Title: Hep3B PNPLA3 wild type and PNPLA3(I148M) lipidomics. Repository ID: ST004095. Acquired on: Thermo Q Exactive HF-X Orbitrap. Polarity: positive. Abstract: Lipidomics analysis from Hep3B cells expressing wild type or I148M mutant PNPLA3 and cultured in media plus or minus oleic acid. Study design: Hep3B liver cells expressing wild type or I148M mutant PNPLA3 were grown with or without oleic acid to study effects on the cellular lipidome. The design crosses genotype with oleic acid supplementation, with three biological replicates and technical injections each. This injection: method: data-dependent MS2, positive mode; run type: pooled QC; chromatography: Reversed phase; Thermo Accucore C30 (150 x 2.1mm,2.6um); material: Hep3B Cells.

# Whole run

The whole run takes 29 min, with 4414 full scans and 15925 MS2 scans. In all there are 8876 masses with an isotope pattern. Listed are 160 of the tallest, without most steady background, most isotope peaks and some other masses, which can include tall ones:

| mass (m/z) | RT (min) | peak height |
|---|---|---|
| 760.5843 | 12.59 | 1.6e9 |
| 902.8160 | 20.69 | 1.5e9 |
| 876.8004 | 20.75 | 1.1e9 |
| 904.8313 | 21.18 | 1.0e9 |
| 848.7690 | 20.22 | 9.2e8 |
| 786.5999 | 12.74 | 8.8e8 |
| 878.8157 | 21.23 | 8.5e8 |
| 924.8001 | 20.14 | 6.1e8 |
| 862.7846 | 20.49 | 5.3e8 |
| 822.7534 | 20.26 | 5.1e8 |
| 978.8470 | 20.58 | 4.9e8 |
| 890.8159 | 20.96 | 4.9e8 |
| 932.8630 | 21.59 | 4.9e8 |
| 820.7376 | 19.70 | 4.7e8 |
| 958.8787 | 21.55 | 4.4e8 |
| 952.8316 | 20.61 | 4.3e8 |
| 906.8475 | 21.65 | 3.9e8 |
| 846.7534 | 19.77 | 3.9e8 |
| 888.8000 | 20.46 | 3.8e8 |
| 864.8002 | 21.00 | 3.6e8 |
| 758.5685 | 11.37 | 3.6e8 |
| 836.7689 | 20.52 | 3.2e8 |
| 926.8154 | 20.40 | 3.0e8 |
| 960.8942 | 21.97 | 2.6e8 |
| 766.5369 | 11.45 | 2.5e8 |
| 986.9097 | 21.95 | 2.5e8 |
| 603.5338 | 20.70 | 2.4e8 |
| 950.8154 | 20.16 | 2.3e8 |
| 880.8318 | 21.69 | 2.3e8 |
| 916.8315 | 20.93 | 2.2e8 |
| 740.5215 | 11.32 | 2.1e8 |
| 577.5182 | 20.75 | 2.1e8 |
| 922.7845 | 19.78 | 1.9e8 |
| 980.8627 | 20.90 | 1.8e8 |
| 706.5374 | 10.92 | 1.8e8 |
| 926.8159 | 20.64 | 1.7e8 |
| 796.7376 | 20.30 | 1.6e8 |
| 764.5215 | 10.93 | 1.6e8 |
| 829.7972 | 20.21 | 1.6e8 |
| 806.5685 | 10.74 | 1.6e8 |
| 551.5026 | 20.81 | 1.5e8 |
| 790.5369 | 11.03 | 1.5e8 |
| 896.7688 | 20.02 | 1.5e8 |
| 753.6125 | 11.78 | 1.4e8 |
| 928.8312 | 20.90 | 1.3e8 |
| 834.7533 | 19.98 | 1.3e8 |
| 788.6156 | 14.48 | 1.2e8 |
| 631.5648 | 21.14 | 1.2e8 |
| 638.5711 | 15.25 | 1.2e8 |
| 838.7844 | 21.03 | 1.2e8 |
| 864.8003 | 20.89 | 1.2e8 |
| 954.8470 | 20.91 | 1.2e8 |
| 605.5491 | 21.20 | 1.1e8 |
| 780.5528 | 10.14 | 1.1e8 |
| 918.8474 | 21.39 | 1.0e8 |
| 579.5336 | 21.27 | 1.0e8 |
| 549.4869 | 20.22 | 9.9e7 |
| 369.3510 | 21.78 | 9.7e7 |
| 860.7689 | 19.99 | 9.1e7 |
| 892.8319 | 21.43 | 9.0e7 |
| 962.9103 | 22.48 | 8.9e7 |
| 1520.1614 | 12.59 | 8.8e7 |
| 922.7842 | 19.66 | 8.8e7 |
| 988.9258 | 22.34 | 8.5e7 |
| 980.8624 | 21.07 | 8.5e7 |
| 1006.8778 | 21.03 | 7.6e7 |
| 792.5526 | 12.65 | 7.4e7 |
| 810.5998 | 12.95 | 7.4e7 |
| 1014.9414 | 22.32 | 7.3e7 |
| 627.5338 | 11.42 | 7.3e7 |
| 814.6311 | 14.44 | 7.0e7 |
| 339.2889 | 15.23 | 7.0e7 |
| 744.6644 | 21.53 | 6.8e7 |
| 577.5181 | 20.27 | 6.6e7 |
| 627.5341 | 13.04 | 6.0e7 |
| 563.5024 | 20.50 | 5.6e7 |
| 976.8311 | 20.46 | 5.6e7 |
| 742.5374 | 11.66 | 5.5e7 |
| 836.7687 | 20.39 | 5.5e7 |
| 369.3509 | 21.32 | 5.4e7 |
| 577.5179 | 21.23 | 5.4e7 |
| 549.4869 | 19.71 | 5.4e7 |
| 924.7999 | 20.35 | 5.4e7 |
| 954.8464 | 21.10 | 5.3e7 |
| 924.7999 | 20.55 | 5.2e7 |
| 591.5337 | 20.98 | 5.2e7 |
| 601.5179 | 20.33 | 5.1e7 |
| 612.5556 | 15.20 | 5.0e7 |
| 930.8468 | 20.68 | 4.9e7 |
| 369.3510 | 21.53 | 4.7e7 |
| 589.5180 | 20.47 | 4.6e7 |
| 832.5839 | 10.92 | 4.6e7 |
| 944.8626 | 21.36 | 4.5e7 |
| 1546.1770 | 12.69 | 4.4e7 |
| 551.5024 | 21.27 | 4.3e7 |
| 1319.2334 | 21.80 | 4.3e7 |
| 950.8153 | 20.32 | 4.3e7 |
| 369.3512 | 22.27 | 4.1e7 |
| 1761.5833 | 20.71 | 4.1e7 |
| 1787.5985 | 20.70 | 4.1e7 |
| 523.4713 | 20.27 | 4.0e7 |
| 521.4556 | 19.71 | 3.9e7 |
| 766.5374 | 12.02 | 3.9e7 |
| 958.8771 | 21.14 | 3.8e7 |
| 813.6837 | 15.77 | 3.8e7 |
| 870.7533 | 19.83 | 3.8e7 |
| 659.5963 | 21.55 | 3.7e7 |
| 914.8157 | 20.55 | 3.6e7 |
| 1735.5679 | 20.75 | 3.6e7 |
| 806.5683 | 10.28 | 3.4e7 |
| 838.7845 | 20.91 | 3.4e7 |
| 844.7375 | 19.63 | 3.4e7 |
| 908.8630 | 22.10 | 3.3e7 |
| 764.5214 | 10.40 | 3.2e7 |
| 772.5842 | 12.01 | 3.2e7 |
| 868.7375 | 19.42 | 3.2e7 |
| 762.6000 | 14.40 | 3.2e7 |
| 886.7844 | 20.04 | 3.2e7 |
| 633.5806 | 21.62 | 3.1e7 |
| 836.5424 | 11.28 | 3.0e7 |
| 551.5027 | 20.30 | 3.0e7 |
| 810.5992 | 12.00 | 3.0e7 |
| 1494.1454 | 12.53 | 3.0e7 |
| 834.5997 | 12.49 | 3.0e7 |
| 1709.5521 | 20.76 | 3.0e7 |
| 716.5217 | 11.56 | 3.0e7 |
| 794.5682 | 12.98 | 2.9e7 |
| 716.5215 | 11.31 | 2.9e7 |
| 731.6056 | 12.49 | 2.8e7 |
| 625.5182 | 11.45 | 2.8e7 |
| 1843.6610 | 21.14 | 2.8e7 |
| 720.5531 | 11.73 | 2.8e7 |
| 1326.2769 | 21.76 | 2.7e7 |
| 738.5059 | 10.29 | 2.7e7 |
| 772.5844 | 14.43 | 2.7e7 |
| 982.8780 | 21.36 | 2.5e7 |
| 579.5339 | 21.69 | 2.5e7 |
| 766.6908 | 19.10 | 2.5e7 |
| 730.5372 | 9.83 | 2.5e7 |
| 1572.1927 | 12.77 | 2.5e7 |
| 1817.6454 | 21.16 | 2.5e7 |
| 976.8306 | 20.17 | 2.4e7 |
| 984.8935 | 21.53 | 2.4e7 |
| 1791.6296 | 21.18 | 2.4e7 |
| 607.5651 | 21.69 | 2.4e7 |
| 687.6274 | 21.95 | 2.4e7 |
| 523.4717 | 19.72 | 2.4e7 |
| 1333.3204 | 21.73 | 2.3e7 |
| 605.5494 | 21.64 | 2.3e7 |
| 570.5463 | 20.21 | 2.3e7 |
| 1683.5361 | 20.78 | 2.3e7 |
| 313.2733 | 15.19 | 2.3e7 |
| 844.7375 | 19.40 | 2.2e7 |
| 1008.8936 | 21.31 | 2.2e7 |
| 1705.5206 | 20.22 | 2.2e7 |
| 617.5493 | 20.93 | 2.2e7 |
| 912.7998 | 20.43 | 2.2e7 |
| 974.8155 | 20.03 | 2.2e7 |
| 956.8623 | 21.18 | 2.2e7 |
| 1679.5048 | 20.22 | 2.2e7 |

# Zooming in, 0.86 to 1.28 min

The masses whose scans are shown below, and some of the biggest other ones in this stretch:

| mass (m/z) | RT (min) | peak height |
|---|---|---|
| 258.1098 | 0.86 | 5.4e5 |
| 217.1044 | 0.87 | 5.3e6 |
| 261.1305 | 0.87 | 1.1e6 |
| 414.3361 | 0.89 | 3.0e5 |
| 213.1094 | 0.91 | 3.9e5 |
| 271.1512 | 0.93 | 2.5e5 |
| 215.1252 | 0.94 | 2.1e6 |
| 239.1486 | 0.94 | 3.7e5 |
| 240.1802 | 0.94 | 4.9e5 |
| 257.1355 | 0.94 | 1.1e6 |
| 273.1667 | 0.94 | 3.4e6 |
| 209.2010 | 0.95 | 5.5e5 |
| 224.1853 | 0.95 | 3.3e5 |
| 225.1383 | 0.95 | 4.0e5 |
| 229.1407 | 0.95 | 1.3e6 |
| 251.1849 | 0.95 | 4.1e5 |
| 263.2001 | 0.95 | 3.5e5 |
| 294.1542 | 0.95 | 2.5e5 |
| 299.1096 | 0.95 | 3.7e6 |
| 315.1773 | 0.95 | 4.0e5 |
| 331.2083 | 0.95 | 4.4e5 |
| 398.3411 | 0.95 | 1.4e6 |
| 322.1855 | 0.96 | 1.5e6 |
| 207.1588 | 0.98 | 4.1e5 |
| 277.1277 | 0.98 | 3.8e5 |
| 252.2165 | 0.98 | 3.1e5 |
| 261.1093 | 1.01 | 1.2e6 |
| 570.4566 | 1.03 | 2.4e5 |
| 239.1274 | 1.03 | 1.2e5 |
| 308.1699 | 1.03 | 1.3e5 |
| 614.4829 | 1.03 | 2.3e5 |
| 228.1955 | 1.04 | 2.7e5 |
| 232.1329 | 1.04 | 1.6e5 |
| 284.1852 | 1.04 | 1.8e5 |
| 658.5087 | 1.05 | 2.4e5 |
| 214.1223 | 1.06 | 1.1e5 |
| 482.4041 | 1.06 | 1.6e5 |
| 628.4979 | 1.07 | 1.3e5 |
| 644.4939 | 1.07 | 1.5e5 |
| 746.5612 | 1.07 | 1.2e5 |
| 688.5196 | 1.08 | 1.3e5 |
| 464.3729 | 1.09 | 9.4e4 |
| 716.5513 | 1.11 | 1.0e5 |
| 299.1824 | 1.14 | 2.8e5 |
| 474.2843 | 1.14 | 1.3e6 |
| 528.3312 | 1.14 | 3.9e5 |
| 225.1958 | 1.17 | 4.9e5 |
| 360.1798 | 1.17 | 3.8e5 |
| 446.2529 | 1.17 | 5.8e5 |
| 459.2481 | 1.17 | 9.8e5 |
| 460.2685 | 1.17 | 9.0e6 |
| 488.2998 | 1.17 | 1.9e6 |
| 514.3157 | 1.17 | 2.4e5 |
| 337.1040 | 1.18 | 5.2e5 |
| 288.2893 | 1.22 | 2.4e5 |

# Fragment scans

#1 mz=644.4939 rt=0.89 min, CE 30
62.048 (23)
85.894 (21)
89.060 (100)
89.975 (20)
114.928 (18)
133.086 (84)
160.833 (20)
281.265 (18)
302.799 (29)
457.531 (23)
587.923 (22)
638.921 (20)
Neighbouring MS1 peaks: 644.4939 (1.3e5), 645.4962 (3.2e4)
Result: C32H70NO11+; most likely C32H66O11 as [M+NH4]+. No structure assigned.

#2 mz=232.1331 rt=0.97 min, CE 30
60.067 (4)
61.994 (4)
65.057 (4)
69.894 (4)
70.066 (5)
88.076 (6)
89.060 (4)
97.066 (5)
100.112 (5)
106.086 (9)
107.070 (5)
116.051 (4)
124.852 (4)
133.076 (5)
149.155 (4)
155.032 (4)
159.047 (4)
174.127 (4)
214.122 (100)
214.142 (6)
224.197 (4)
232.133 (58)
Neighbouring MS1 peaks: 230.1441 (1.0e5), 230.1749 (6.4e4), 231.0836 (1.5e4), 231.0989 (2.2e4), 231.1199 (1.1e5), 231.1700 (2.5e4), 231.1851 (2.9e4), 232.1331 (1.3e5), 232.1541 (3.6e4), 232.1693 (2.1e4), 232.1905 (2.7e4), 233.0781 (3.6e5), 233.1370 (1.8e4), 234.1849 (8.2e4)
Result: Best ion formula, uncertain: C14H18NO2+. Confidence 0.79.
Fragment ions: 70.066 C4H8N+; 88.076 C4H10NO+; 97.066 C6H9O+; 100.112 C6H14N+; 106.086 C4H12NO2+; 214.122 C14H16NO+ (loss of H2O); 232.133 C14H18NO2+ precursor

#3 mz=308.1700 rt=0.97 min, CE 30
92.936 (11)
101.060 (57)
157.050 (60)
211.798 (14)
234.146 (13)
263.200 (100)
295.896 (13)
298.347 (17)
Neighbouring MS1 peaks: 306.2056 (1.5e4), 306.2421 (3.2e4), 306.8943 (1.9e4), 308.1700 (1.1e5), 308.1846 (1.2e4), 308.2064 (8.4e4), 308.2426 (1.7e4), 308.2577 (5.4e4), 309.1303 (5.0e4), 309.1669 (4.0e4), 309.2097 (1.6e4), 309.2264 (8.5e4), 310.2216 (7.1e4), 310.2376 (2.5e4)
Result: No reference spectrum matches. No formula scored well. The spectrum may be mixed.

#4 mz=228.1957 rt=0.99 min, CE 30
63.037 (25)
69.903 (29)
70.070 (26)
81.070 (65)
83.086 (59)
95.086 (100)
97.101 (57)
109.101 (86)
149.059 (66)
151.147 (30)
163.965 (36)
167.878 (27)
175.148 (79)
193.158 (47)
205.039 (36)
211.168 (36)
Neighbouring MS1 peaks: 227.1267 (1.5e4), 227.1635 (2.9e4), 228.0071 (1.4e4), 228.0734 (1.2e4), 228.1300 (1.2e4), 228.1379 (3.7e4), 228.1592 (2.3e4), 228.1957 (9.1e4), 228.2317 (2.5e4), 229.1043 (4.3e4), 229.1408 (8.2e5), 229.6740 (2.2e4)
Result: Composition C13H26NO2+; not identified further. Confidence 0.98.
Fragment ions: 81.070 C6H9+; 83.086 C6H11+; 95.086 C7H11+; 97.101 C7H13+; 109.101 C8H13+; 175.148 C13H19+ (loss of 2 H2O + NH3); 193.158 C13H21O+ (loss of H2O + NH3)

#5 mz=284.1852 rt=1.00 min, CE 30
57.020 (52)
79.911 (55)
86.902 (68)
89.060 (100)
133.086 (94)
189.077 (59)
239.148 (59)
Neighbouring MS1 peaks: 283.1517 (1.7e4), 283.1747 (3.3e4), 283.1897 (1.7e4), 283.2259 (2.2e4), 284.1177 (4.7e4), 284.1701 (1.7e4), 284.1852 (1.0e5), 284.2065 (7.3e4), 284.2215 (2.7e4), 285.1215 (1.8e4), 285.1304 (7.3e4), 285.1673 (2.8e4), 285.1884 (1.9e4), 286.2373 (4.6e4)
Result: Best ion formula, uncertain: C15H26NO4+. The spectrum may be mixed.

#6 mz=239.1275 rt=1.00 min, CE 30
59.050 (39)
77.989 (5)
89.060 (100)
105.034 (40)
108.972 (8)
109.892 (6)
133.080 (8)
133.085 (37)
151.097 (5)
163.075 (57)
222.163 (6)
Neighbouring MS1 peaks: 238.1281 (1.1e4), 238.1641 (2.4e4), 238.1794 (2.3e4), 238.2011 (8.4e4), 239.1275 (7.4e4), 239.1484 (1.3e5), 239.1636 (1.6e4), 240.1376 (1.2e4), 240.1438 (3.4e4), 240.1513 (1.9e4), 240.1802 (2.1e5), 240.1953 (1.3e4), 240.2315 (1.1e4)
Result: C13H19O4+; most likely C13H18O4 as [M+H]+. No structure assigned. Confidence 0.89. The spectrum may be mixed.
Ranked candidates for C13H18O4 [M+H]+: 2-[2-(2-methoxyethoxy)ethoxy]-1-phenylethanone, COCCOCCOCC(=O)c1ccccc1, p=0.14; 1-(2-hydroxypropoxy)propan-2-yl benzoate, CC(O)COCC(C)OC(=O)c1ccccc1, p=0.09; something else, p=0.77
Fragment ions: 59.050 C3H7O+; 89.060 C4H9O2+; 105.034 C7H5O+; 133.085 C6H13O3+; 151.097 C6H15O4+ (loss of C7H4); 163.075 C10H11O2+ (loss of C3H8O2)

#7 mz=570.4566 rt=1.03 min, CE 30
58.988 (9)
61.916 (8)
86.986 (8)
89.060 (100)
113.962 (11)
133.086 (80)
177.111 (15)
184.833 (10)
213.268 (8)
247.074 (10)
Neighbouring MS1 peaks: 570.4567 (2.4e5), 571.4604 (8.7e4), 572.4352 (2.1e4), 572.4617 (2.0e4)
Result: C29H64NO9+; most likely C29H60O9 as [M+NH4]+. No structure assigned. Confidence 0.86. Likely class: Organooxygen compounds. A better scan would help confirm this.
Ranked candidates for C29H60O9 [M+NH4]+: CCCCCCCCCCCCCOCCOCCOCCOCCOCCOCCOCCOCCO, p=0.29; CC(C)CCCCCCCCCCOCCOCCOCCOCCOCCOCCOCCOCCO, p=0.04; CCCCCCCCCCCCOCC(C)OCCOCCOCCOCCOCCOCCOCCO, p=0.03; something else, p=0.64
Fragment ions: 89.060 C4H9O2+; 133.086 C6H13O3+

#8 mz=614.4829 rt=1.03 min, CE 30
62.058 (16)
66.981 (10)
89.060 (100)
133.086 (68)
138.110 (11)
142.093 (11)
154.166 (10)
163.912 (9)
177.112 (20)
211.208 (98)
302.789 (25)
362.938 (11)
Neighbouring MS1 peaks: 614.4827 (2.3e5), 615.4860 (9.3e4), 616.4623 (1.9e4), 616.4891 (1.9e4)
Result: Best ion formula, uncertain: C31H68NO10+. Confidence 0.62.
Ranked candidates for C31H64O10 [M+NH4]+: CCCCCCCCCCCCCOCCOCCOCCOCCOCCOCCOCCOCCOCCO, p=0.21; something else, p=0.79
Fragment ions: 89.060 C4H9O2+; 133.086 C6H13O3+; 177.112 C8H17O4+

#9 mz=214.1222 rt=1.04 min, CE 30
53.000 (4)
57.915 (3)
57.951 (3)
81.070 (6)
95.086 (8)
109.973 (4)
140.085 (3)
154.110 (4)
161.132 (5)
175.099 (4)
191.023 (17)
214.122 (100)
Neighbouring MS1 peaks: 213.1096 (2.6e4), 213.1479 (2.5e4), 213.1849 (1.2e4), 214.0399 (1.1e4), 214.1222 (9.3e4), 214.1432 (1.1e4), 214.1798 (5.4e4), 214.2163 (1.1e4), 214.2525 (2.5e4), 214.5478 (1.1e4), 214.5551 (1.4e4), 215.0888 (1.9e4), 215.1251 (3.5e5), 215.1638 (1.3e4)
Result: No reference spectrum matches. No formula scored well. The spectrum may be mixed.

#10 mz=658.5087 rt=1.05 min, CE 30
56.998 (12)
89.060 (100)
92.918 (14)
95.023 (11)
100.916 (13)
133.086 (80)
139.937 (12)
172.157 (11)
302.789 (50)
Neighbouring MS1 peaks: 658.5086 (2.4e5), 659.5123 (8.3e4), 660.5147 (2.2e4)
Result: Best ion formula, uncertain: C33H72NO11+. Confidence 0.69.
Ranked candidates for C33H68O11 [M+NH4]+: C13-Alcohol-10-ethoxylate, CCCCCCCCCCCCCOCCOCCOCCOCCOCCOCCOCCOCCOCCOCCO, p=0.22; something else, p=0.78
Fragment ions: 89.060 C4H9O2+; 133.086 C6H13O3+

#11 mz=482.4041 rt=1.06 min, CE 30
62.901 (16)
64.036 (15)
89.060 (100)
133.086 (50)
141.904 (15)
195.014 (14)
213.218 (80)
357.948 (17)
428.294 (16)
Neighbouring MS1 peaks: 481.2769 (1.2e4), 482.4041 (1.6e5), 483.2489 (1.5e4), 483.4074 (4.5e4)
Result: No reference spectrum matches. No formula scored well.

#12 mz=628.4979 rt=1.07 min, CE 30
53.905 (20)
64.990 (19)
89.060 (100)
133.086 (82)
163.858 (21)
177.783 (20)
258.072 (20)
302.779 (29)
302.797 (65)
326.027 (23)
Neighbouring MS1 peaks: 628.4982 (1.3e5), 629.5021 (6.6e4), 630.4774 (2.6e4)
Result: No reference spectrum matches. No formula scored well.

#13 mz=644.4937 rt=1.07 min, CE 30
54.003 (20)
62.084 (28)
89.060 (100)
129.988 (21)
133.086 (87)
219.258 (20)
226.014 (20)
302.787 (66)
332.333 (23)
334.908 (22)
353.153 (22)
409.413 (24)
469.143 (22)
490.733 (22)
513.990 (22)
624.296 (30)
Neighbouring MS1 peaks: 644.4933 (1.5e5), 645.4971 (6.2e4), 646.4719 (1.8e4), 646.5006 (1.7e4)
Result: C32H70NO11+; most likely C32H66O11 as [M+NH4]+. No structure assigned.

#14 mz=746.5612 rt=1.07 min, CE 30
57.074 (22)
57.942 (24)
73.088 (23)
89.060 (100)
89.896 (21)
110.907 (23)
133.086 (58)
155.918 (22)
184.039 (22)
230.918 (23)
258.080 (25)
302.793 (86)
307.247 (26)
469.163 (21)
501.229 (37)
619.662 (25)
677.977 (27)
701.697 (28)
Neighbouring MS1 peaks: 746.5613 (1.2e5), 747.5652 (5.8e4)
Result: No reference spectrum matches. No formula scored well.

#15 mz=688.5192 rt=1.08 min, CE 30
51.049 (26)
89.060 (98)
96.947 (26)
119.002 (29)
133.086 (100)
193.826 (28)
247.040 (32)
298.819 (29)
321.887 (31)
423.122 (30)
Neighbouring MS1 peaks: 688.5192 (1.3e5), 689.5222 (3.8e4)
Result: Best ion formula, uncertain: C34H74NO12+.

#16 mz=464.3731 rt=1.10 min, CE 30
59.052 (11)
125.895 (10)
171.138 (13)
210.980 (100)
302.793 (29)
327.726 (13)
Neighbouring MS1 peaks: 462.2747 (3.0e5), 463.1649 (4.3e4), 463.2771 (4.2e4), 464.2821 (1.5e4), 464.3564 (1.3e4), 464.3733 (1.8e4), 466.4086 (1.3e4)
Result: Best ion formula, uncertain: C28H50NO4+. Much of the strong signal is not assigned to this ion. The spectrum may be mixed.

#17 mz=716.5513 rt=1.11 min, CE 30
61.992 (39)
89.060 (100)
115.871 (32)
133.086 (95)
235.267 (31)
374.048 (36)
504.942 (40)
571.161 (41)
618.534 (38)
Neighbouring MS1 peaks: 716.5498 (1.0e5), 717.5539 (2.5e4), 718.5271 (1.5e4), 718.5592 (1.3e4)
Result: Best ion formula, uncertain: C36H78NO12+.

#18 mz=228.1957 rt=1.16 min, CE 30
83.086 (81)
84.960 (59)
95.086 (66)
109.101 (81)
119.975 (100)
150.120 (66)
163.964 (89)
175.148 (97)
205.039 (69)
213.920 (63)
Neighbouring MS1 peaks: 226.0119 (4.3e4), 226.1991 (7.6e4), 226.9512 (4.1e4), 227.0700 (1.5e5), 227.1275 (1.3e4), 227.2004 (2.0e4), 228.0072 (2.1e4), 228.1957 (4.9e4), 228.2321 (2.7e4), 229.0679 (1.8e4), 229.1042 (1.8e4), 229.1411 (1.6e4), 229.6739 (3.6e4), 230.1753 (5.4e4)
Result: Best ion formula, uncertain: C13H26NO2+.

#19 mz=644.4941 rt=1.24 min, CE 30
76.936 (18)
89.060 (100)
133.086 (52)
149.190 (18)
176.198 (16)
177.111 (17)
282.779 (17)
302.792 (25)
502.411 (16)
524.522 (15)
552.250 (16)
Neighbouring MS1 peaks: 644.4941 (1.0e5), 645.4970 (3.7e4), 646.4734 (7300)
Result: [M+NH4]+ of C32H66O11; a weak lead is CCCCCCCCCCCCOCCOCCOCCOCCOCCOCCOCCOCCOCCOCCO or something close to it.

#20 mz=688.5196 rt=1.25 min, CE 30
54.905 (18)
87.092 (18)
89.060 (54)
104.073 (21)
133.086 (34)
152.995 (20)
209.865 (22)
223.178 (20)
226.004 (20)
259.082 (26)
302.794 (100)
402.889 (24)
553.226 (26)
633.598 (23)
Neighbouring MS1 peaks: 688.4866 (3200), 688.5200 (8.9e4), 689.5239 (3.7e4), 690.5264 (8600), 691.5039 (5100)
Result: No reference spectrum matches. No formula scored well.

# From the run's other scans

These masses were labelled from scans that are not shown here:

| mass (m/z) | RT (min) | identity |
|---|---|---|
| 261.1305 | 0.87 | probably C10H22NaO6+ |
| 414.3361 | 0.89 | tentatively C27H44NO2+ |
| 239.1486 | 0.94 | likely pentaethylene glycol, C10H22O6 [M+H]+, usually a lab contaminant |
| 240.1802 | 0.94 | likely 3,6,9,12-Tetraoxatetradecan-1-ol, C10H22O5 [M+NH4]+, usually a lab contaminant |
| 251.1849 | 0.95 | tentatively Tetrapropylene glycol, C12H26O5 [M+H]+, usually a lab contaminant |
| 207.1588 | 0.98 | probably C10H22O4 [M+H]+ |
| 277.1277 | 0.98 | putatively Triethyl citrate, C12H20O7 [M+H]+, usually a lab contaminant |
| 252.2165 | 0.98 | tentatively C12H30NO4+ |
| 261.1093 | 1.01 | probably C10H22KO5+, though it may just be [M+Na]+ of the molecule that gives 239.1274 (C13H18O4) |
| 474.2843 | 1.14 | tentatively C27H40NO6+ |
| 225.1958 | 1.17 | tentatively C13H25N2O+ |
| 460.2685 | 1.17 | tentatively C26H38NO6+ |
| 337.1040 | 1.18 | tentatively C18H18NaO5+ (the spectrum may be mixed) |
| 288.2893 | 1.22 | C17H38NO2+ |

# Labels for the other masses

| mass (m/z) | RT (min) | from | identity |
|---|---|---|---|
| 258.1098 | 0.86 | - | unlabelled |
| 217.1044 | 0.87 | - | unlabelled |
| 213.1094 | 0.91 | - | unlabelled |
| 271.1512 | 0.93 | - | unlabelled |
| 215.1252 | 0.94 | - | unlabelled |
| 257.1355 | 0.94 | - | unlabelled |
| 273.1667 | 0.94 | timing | probably [M+Na]+ of the molecule that gives 251.1849 (tentatively Tetrapropylene glycol), usually a lab contaminant |
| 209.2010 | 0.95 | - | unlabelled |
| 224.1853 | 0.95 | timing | probably [M+NH4]+ of the molecule that gives 207.1588 (C10H22O4) |
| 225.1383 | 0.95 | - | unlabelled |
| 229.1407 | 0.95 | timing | probably [M+Na]+ of the molecule that gives 207.1588 (C10H22O4) |
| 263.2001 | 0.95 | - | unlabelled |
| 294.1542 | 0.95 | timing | probably [M+NH4]+ of the molecule that gives 277.1277 (putatively Triethyl citrate), usually a lab contaminant |
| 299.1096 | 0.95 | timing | probably [M+Na]+ of the molecule that gives 277.1277 (putatively Triethyl citrate), usually a lab contaminant |
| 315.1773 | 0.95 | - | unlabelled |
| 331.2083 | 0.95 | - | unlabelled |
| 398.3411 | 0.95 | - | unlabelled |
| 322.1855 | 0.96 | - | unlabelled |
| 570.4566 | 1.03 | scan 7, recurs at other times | probably C29H60O9 [M+NH4]+ (perhaps background, or a peak's tail) |
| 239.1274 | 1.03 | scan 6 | probably C13H18O4 [M+H]+ (the spectrum may be mixed) |
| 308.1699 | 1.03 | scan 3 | unlabelled |
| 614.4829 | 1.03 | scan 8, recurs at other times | tentatively C31H68NO10+ (perhaps background, or a peak's tail) |
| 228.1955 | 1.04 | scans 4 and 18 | C13H26NO2+ |
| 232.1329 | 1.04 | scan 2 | tentatively C14H18NO2+ |
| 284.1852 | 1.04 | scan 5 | tentatively C15H26NO4+ (the spectrum may be mixed) |
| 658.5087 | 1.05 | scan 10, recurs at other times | tentatively C33H72NO11+ (perhaps background, or a peak's tail) |
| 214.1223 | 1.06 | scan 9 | unlabelled |
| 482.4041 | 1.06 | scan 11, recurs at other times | unlabelled (perhaps background, or a peak's tail) |
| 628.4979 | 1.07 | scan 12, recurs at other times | unlabelled (perhaps background, or a peak's tail) |
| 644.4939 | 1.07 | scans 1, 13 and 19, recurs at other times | tentatively CCCCCCCCCCCCOCCOCCOCCOCCOCCOCCOCCOCCOCCOCCO or an isomer, C32H66O11 [M+NH4]+, usually a lab contaminant (perhaps background, or a peak's tail) |
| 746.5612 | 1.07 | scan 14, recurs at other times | unlabelled (perhaps background, or a peak's tail) |
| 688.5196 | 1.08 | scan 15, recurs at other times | tentatively C34H74NO12+ (perhaps background, or a peak's tail) |
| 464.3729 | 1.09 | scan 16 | tentatively C28H50NO4+ (the spectrum may be mixed) |
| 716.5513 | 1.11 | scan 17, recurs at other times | tentatively C36H78NO12+ (perhaps background, or a peak's tail) |
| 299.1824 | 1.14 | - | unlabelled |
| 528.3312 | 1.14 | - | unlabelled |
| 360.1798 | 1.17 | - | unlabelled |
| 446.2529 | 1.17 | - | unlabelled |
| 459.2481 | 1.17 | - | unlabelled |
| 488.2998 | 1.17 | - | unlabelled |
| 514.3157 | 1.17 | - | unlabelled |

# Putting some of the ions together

- At 0.95 min, 2 masses probably come from one molecule, tentatively Tetrapropylene glycol (C12H26O5), usually a lab contaminant: 251.1849 [M+H]+ and 273.1667 [M+Na]+.
- At 0.98 min, 3 masses probably come from one molecule, putatively Triethyl citrate (C12H20O7), usually a lab contaminant: 277.1277 [M+H]+, 299.1096 [M+Na]+ and 294.1542 [M+NH4]+.
- At 0.98 min, 3 masses probably come from one molecule, C10H22O4: 207.1588 [M+H]+, 229.1407 [M+Na]+ and 224.1853 [M+NH4]+.